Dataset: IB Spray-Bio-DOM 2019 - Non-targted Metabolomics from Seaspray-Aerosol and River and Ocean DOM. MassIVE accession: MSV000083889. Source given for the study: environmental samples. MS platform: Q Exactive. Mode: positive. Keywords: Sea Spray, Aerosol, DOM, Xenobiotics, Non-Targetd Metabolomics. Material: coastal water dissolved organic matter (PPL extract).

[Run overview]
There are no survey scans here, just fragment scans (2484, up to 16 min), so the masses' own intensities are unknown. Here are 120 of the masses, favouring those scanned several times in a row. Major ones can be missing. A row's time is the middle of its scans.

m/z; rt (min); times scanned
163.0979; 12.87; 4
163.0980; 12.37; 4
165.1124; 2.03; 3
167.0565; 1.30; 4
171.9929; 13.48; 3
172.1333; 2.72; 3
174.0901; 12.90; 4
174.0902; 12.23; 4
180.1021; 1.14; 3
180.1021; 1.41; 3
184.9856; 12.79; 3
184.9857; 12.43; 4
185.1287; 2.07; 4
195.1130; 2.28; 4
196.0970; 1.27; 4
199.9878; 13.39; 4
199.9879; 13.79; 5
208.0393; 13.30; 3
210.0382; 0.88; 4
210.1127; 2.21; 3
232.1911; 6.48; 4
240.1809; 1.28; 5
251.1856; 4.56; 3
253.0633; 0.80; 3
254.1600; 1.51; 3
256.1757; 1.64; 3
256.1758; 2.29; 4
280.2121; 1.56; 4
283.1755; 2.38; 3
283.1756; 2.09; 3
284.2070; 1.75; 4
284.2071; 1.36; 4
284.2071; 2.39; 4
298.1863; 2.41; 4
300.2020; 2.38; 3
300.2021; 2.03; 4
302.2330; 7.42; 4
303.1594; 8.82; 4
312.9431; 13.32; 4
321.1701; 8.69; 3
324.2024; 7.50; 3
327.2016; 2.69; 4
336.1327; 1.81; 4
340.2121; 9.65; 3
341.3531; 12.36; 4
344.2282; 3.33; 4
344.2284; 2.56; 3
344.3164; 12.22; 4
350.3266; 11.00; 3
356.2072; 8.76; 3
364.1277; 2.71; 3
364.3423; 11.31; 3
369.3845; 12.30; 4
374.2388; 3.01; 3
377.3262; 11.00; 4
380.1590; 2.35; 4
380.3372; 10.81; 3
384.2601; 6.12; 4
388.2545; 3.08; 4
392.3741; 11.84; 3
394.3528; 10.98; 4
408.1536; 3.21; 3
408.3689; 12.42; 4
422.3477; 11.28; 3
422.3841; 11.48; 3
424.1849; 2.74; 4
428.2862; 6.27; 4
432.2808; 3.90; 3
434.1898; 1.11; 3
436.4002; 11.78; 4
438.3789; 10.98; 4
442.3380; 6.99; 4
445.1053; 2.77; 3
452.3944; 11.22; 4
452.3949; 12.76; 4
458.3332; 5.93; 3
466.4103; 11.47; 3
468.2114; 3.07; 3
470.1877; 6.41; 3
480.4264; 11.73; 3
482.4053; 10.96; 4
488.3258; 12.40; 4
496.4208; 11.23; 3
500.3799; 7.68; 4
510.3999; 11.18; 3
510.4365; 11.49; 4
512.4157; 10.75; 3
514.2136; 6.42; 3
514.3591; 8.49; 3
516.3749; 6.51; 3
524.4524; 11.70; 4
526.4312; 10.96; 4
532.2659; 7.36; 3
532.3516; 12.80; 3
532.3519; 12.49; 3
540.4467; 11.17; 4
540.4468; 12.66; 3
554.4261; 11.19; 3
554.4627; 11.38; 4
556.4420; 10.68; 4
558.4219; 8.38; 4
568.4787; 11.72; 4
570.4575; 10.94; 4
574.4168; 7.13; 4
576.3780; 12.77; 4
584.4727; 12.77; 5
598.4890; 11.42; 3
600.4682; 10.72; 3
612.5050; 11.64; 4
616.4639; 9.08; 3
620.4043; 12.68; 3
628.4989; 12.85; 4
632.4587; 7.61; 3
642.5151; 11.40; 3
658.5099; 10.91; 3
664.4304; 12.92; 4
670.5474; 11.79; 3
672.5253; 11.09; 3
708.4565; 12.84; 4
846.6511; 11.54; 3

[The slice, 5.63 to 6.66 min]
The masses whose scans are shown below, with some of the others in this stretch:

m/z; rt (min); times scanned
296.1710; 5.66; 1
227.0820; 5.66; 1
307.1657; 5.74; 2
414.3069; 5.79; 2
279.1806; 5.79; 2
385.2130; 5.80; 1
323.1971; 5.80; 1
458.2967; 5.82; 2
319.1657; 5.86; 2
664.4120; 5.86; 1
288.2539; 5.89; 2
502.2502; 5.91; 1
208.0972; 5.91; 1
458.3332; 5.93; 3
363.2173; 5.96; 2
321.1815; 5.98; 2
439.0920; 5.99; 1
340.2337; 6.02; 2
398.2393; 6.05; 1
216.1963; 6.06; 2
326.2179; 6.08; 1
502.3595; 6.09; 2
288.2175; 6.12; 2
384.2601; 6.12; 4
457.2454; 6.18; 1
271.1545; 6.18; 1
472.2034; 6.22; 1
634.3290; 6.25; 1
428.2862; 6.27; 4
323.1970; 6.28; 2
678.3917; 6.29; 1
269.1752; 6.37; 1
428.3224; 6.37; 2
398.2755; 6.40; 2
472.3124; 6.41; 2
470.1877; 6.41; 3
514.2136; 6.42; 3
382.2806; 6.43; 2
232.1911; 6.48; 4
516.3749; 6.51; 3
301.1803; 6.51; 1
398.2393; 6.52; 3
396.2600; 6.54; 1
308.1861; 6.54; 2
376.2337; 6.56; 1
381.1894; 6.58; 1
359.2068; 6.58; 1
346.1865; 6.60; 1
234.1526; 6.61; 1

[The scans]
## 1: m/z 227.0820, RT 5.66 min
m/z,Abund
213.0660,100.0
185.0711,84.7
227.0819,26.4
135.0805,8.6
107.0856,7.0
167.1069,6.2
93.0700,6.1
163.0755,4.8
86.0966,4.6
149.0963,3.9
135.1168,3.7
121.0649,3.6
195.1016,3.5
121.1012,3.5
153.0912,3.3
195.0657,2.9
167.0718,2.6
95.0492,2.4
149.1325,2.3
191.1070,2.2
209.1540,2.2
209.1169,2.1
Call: Likely formula C13H10N2O2 ([M+H]+, ion C13H11N2O2+).
Peak assignments: 227.0819 precursor; 213.0660 C12H9N2O2+ (CH2 lost); 185.0711 C11H9N2O+ (C2H2O lost)
Possible structures for C13H10N2O2 [M+H]+ (probability): methyl 9H-pyrido[3,4-b]indole-3-carboxylate, COC(=O)c1cc2c(cn1)[nH]c1ccccc12 42%; COC(=O)c1nccc2c1[nH]c1ccccc12 16%; methyl 1H-benzo[f]benzimidazole-2-carboxylate, COC(=O)c1nc2cc3ccccc3cc2[nH]1 4%; other 38%

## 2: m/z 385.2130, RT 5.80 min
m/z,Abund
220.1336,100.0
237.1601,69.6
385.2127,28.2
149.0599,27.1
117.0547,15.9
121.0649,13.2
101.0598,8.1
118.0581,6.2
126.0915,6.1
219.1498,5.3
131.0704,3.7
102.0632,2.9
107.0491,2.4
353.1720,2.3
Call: Ion formula C22H29N2O4+; adduct and structure open.
Peak assignments: 385.2127 precursor; 237.1601 C13H21N2O2+ (C9H8O2 lost); 220.1336 C13H18NO2+ (C9H11NO2 lost); 219.1498 C13H19N2O+ (C9H10O3 lost); 149.0599 C9H9O2+; 126.0915 C7H12NO+; 121.0649 C8H9O+; 117.0547 C5H9O3+; 101.0598 C5H9O2+

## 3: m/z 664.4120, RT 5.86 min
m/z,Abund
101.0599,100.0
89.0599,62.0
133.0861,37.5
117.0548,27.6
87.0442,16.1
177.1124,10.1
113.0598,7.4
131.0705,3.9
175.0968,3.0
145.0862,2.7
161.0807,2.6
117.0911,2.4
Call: Likely formula C29H58O15 ([M+NH4]+, ion C29H62NO15+).
Peak assignments: 177.1124 C8H17O4+; 117.0548 C5H9O3+; 113.0598 C6H9O2+; 101.0599 C5H9O2+; 89.0599 C4H9O2+; 87.0442 C4H7O2+
Possible structures for C29H58O15 [M+NH4]+ (probability): CCOC(=O)CCOCCOCCOCCOCCOCCOCCOCCOCCOCCOCCOCCOCCO 43%; OCCOCCOCCOCCOCCOCCOCCOCCOCCOCCOCCOCCOCCOCC1CO1 5%; CC1(C)OCC(COCOCCOCCOCCOCCOCCOCCOCCOCCOCCOCCOCCO)O1 5%; other 47%

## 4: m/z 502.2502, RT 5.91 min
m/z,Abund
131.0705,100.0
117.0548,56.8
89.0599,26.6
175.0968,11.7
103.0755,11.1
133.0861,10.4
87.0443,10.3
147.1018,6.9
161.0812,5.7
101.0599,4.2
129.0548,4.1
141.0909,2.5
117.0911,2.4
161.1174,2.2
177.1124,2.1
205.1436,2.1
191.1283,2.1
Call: Tentative formulas, best first: C20H40NO13+ 0.79. If right, neutral C20H36O13, [M+NH4]+. If C20H40NO13+: assigned product ions: 175.0968 C8H15O4+, 161.0812 C7H13O4+, 147.1018 C7H15O3+, 131.0705 C6H11O3+, 129.0548 C6H9O3+, 117.0548 C5H9O3+, 103.0755 C5H11O2+, 101.0599 C5H9O2+, 89.0599 C4H9O2+, 87.0443 C4H7O2+. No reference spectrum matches.

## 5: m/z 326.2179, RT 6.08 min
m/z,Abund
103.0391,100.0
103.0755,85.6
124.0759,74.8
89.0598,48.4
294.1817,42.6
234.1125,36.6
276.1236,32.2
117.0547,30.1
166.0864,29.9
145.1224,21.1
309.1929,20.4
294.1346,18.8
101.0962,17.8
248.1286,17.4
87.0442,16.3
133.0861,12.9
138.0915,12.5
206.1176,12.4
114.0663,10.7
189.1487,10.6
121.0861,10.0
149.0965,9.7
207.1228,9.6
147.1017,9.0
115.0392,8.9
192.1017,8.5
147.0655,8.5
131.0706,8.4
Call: Ion formula C14H32NO7+; adduct and structure open. This scan alone may not settle the call.
Peak assignments: 207.1228 C9H19O5+ (C5H13NO2 lost); 189.1487 C10H21O3+ (C4H11NO4 lost); 166.0864 C9H12NO2+; 149.0965 C10H13O+; 147.1017 C7H15O3+ (C7H17NO4 lost); 147.0655 C6H11O4+; 145.1224 C8H17O2+ (C6H15NO5 lost); 131.0706 C6H11O3+; 121.0861 C5H13O3+; 117.0547 C5H9O3+; 115.0392 C5H7O3+; 103.0755 C5H11O2+; 103.0391 C4H7O3+; 101.0962 C6H13O+; 89.0598 C4H9O2+; 87.0442 C4H7O2+

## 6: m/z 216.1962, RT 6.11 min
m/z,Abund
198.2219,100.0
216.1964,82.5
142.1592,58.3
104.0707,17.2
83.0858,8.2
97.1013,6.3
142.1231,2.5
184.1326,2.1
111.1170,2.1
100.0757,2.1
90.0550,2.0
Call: Likely formula C12H25NO2 ([M+H]+, ion C12H26NO2+).

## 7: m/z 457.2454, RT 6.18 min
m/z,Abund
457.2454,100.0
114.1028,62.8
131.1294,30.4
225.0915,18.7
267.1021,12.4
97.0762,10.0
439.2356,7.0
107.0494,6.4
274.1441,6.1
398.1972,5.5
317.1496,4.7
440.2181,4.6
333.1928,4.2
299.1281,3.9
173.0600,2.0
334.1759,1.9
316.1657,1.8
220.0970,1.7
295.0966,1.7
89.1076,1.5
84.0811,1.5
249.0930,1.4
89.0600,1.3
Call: Likely formula C24H32N4O5 ([M+H]+, ion C24H33N4O5+).
Peak assignments: 457.2454 precursor; 440.2181 C24H30N3O5+ (NH3 lost); 439.2356 C24H31N4O4+ (H2O lost); 398.1972 C23H28NO5+ (CH5N3 lost); 333.1928 C17H25N4O3+ (C7H8O2 lost); 317.1496 C17H21N2O4+ (C7H12N2O lost); 299.1281 C18H19O4+ (C6H14N4O lost); 274.1441 C16H20NO3+ (C8H13N3O2 lost); 267.1021 C17H15O3+ (C7H18N4O2 lost); 225.0915 C15H13O2+; 131.1294 C5H15N4+; 114.1028 C5H12N3+; 107.0494 C7H7O+; 97.0762 C5H9N2+

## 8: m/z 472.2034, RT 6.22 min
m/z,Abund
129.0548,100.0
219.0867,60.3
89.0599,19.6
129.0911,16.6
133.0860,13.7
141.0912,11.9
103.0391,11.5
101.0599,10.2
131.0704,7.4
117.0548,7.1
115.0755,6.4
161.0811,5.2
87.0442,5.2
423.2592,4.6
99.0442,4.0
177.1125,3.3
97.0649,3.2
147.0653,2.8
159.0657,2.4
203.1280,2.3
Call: Ion formula probably C18H34NO13+.
Peak assignments: 219.0867 C9H15O6+; 161.0811 C7H13O4+; 141.0912 C8H13O2+; 131.0704 C6H11O3+; 129.0911 C7H13O2+; 129.0548 C6H9O3+; 117.0548 C5H9O3+; 115.0755 C6H11O2+; 103.0391 C4H7O3+; 101.0599 C5H9O2+; 89.0599 C4H9O2+; 87.0442 C4H7O2+

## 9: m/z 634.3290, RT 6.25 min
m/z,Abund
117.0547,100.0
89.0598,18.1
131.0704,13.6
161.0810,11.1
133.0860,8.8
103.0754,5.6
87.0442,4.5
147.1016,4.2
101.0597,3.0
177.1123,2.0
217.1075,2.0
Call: Formula C26H48O16 ([M+NH4]+), rings plus double bonds: 3. No structure assigned.
Peak assignments: 161.0810 C7H13O4+; 147.1016 C7H15O3+; 131.0704 C6H11O3+; 117.0547 C5H9O3+; 103.0754 C5H11O2+; 89.0598 C4H9O2+; 87.0442 C4H7O2+

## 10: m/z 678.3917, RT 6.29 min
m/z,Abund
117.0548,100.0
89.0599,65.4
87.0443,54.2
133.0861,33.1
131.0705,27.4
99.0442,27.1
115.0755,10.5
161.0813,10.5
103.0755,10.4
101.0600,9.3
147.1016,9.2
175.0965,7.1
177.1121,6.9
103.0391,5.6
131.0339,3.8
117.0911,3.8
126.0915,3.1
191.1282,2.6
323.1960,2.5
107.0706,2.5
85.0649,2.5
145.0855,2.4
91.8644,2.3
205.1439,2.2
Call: Likely formula C29H56O16 ([M+NH4]+, ion C29H60NO16+). Likely class: Carboxylic acids and derivatives.
Peak assignments: 177.1121 C8H17O4+; 175.0965 C8H15O4+; 161.0813 C7H13O4+; 147.1016 C7H15O3+; 131.0705 C6H11O3+; 117.0548 C5H9O3+; 115.0755 C6H11O2+; 103.0755 C5H11O2+; 103.0391 C4H7O3+; 101.0600 C5H9O2+; 99.0442 C5H7O2+; 89.0599 C4H9O2+; 87.0443 C4H7O2+
Possible structures for C29H56O16 [M+NH4]+ (probability): COC(=O)CCOCCOCCOCCOCCOCCOCCOCCOCCOCCOCCOCCOCC(=O)OC 37%; COC(=O)CCOCCOCCOCCOCCOCCOCCOCCOCCOCCOCCOCCOCCC(=O)O 25%; CC(=O)OCCOCCOCCOCCOCCOCCOCCOCCOCCOCCOCCOCCOCCC(=O)O 7%; COC(=O)COCCOCCOCCOCCOCCOCCOCCOCCOCCOCCOCCOCCOC(C)=O 4%; other 27%

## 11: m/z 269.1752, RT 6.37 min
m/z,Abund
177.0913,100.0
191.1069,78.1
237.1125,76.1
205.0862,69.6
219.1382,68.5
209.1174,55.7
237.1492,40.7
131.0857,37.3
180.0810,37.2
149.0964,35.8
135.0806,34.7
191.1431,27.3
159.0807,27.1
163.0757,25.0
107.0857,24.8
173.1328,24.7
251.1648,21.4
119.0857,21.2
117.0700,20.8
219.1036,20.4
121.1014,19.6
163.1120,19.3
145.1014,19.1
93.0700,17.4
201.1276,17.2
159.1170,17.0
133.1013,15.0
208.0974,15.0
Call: Likely formula C15H24O4 ([M+H]+, ion C15H25O4+).
Peak assignments: 251.1648 C15H23O3+ (H2O lost); 237.1492 C14H21O3+ (CH4O lost); 219.1382 C14H19O2+; 209.1174 C12H17O3+ (C3H8O lost); 201.1276 C14H17O+; 191.1431 C13H19O+ (C2H6O3 lost); 191.1069 C12H15O2+; 173.1328 C13H17+; 163.1120 C11H15O+ (C4H10O3 lost); 159.1170 C12H15+; 149.0964 C10H13O+ (C5H12O3 lost); 145.1014 C11H13+; 135.0806 C9H11O+ (C6H14O3 lost); 131.0857 C10H11+; 121.1014 C9H13+ (C6H12O4 lost); 119.0857 C9H11+ (C6H14O4 lost); 117.0700 C9H9+; 107.0857 C8H11+ (C7H14O4 lost); 93.0700 C7H9+ (C8H16O4 lost)

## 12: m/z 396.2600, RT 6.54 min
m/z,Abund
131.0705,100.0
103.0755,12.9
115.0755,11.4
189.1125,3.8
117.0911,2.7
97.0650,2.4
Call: Ion formula probably C18H38NO8+.
Peak assignments: 131.0705 C6H11O3+; 115.0755 C6H11O2+; 103.0755 C5H11O2+

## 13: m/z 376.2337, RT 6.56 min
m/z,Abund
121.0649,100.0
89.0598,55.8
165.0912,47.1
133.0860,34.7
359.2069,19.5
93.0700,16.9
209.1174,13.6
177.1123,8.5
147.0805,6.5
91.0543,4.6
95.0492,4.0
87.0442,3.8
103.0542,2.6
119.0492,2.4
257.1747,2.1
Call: Likely OCCOCCOCCOCCOCCOCCOc1ccccc1 (C18H30O7, [M+NH4]+). Likely class: Phenol ethers.
Peak assignments: 359.2069 C18H31O7+ (NH3 lost); 177.1123 C8H17O4+ (C10H17NO3 lost); 165.0912 C10H13O2+; 147.0805 C10H11O+; 121.0649 C8H9O+; 95.0492 C6H7O+; 93.0700 C7H9+; 91.0543 C7H7+; 89.0598 C4H9O2+
Possible structures for C18H30O7 [M+NH4]+ (probability): OCCOCCOCCOCCOCCOCCOc1ccccc1 78%; other 22%

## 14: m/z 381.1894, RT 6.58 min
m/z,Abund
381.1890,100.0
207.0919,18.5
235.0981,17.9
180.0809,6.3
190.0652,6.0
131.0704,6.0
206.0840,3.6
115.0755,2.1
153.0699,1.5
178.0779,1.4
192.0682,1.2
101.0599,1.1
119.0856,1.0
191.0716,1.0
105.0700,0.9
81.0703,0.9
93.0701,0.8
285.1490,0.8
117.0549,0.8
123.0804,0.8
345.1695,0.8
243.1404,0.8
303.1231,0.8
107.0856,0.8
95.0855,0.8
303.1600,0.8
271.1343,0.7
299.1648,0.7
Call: Elutes with scan 13, and together they fit one molecule, C18H30O7, as [M+NH4]+ there and [M+Na]+ here. From this scan alone: Ion formula probably C20H29O7+. This scan alone may not settle the call.

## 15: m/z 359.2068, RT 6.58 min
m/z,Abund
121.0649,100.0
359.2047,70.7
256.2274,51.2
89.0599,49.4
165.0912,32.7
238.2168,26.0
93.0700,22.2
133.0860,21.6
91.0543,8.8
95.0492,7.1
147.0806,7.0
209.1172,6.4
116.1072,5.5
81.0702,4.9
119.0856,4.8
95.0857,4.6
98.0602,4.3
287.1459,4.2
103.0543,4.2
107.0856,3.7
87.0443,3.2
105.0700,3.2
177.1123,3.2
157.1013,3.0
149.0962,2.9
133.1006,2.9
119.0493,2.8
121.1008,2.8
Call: Elutes with scan 13, and the two masses fit one molecule, C18H30O7, as [M+NH4]+ there and [M+H]+ here. Going by this scan only: Low-mass fragments fit 121.0649 C8H9O+, 116.1072 C6H14NO+, 95.0492 C6H7O+, 93.0700 C7H9+, 91.0543 C7H7+, 89.0599 C4H9O2+. No confident formula. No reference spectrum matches.

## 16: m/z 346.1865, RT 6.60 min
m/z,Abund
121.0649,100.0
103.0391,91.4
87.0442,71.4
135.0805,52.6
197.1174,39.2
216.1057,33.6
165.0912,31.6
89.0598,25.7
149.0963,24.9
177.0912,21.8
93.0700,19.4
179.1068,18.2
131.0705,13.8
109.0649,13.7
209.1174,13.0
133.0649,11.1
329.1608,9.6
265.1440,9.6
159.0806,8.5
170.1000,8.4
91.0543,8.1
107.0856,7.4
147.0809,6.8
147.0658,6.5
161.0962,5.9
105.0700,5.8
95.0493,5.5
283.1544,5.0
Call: Tentatively O=C(O)COCCOCCOCCOCCOc1ccccc1 or a related isomer (C16H24O7, [M+NH4]+).
Peak assignments: 329.1608 C16H25O7+ (NH3 lost); 283.1544 C15H23O5+ (CH5NO2 lost); 265.1440 C15H21O4+; 209.1174 C12H17O3+ (C4H11NO4 lost); 197.1174 C11H17O3+ (C5H11NO4 lost); 179.1068 C11H15O2+ (C5H13NO5 lost); 177.0912 C11H13O2+; 165.0912 C10H13O2+ (C6H15NO5 lost); 161.0962 C11H13O+; 159.0806 C11H11O+; 149.0963 C10H13O+ (C6H15NO6 lost); 147.0809 C10H11O+; 147.0658 C6H11O4+ (C10H17NO3 lost); 135.0805 C9H11O+; 133.0649 C9H9O+; 131.0705 C6H11O3+; 121.0649 C8H9O+; 109.0649 C7H9O+; 107.0856 C8H11+; 105.0700 C8H9+; 103.0391 C4H7O3+; 95.0493 C6H7O+; 93.0700 C7H9+; 91.0543 C7H7+; 89.0598 C4H9O2+; 87.0442 C4H7O2+
Possible structures for C16H24O7 [M+NH4]+ (probability): O=C(O)COCCOCCOCCOCCOc1ccccc1 22%; other 78%

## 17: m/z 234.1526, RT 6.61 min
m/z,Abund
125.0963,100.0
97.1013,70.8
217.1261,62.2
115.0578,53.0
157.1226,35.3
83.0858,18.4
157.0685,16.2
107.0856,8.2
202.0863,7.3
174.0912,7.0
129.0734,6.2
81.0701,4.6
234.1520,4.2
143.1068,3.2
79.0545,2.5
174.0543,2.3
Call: Ion formula probably C11H24NO2S+. The call may need more than this one scan.
Peak assignments: 234.1520 precursor; 217.1261 C11H21O2S+ (NH3 lost); 157.1226 C9H17O2+ (C2H7NS lost); 157.0685 C8H13OS+; 129.0734 C7H13S+ (C4H11NO2 lost); 125.0963 C8H13O+; 115.0578 C6H11S+ (C5H13NO2 lost); 107.0856 C8H11+; 97.1013 C7H13+ (C4H11NO2S lost); 83.0858 C6H11+ (C5H13NO2S lost); 81.0701 C6H9+

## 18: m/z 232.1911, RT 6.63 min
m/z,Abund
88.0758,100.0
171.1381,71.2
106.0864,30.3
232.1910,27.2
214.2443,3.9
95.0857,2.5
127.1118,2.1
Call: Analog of Lauryl diethanolamide (CCCCCCCCCCCC(=O)N(CCO)CCO); mass difference -56.0626, -C4H8. Formula C12H25NO3, [M+H]+. Suggests C4H8 fewer (shorter chain). Treat the relationship as a lead only.
Peak assignments: 232.1910 precursor; 171.1381 C10H19O2+ (C2H7NO lost); 127.1118 C8H15O+ (C4H11NO2 lost); 106.0864 C4H12NO2+ (C8H14O lost); 95.0857 C7H11+; 88.0758 C4H10NO+ (C8H16O2 lost)

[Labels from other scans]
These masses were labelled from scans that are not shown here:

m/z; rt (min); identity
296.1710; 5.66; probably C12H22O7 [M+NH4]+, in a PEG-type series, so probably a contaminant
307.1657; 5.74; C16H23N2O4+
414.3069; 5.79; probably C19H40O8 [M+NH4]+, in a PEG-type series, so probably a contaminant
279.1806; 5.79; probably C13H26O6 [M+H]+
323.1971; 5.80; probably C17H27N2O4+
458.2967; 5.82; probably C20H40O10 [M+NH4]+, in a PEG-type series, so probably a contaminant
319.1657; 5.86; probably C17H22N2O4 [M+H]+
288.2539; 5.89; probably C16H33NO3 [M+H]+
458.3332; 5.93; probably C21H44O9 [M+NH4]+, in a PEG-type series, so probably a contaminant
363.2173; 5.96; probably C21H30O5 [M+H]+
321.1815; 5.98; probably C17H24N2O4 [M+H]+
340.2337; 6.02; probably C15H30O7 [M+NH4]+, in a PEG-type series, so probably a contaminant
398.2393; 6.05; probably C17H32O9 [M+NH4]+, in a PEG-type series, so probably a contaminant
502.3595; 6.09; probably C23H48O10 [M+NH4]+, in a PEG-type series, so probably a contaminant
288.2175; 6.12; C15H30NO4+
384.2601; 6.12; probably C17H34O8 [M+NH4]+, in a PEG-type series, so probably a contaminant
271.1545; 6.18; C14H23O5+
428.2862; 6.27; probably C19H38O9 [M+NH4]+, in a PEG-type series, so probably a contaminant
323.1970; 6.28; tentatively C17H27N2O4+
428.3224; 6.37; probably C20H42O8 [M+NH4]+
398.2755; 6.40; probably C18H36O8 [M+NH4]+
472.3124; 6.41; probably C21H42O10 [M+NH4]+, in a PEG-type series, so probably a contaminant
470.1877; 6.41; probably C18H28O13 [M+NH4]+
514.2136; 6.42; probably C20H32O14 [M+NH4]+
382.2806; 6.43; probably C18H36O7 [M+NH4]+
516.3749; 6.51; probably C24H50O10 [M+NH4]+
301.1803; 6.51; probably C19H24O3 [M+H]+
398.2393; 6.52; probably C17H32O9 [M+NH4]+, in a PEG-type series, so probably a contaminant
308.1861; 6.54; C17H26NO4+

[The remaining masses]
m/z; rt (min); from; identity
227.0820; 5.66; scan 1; probably C13H10N2O2 [M+H]+
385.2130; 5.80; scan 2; C22H29N2O4+
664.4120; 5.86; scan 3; probably C29H58O15 [M+NH4]+
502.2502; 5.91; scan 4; not assigned
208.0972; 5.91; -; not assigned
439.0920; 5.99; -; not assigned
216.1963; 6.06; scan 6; probably C12H25NO2 [M+H]+
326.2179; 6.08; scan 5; probably C14H32NO7+
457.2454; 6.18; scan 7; probably C24H32N4O5 [M+H]+
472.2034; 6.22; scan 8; tentatively C18H34NO13+
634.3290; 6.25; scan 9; probably C26H48O16 [M+NH4]+
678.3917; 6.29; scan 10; probably C29H56O16 [M+NH4]+, in a PEG-type series, so probably a contaminant
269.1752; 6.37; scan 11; probably C15H24O4 [M+H]+
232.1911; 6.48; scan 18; probably C12H25NO3 [M+H]+
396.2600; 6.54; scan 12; tentatively C18H38NO8+
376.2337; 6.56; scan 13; likely OCCOCCOCCOCCOCCOCCOc1ccccc1, C18H30O7 [M+NH4]+, usually a lab contaminant
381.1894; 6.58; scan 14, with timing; tentatively C20H29O7+, though it may just be [M+Na]+ of the molecule that gives 376.2337 (likely OCCOCCOCCOCCOCCOCCOc1ccccc1), usually a lab contaminant
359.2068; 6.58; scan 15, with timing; probably [M+H]+ of the molecule that gives 376.2337 (likely OCCOCCOCCOCCOCCOCCOc1ccccc1), usually a lab contaminant
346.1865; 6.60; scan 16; tentatively O=C(O)COCCOCCOCCOCCOc1ccccc1 or an isomer, C16H24O7 [M+NH4]+, usually a lab contaminant
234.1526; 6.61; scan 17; tentatively C11H24NO2S+

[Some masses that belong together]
- At 6.56 min, 2 masses probably come from one molecule, likely OCCOCCOCCOCCOCCOCCOc1ccccc1 (C18H30O7), usually a lab contaminant: 376.2337 [M+NH4]+ and 359.2068 [M+H]+.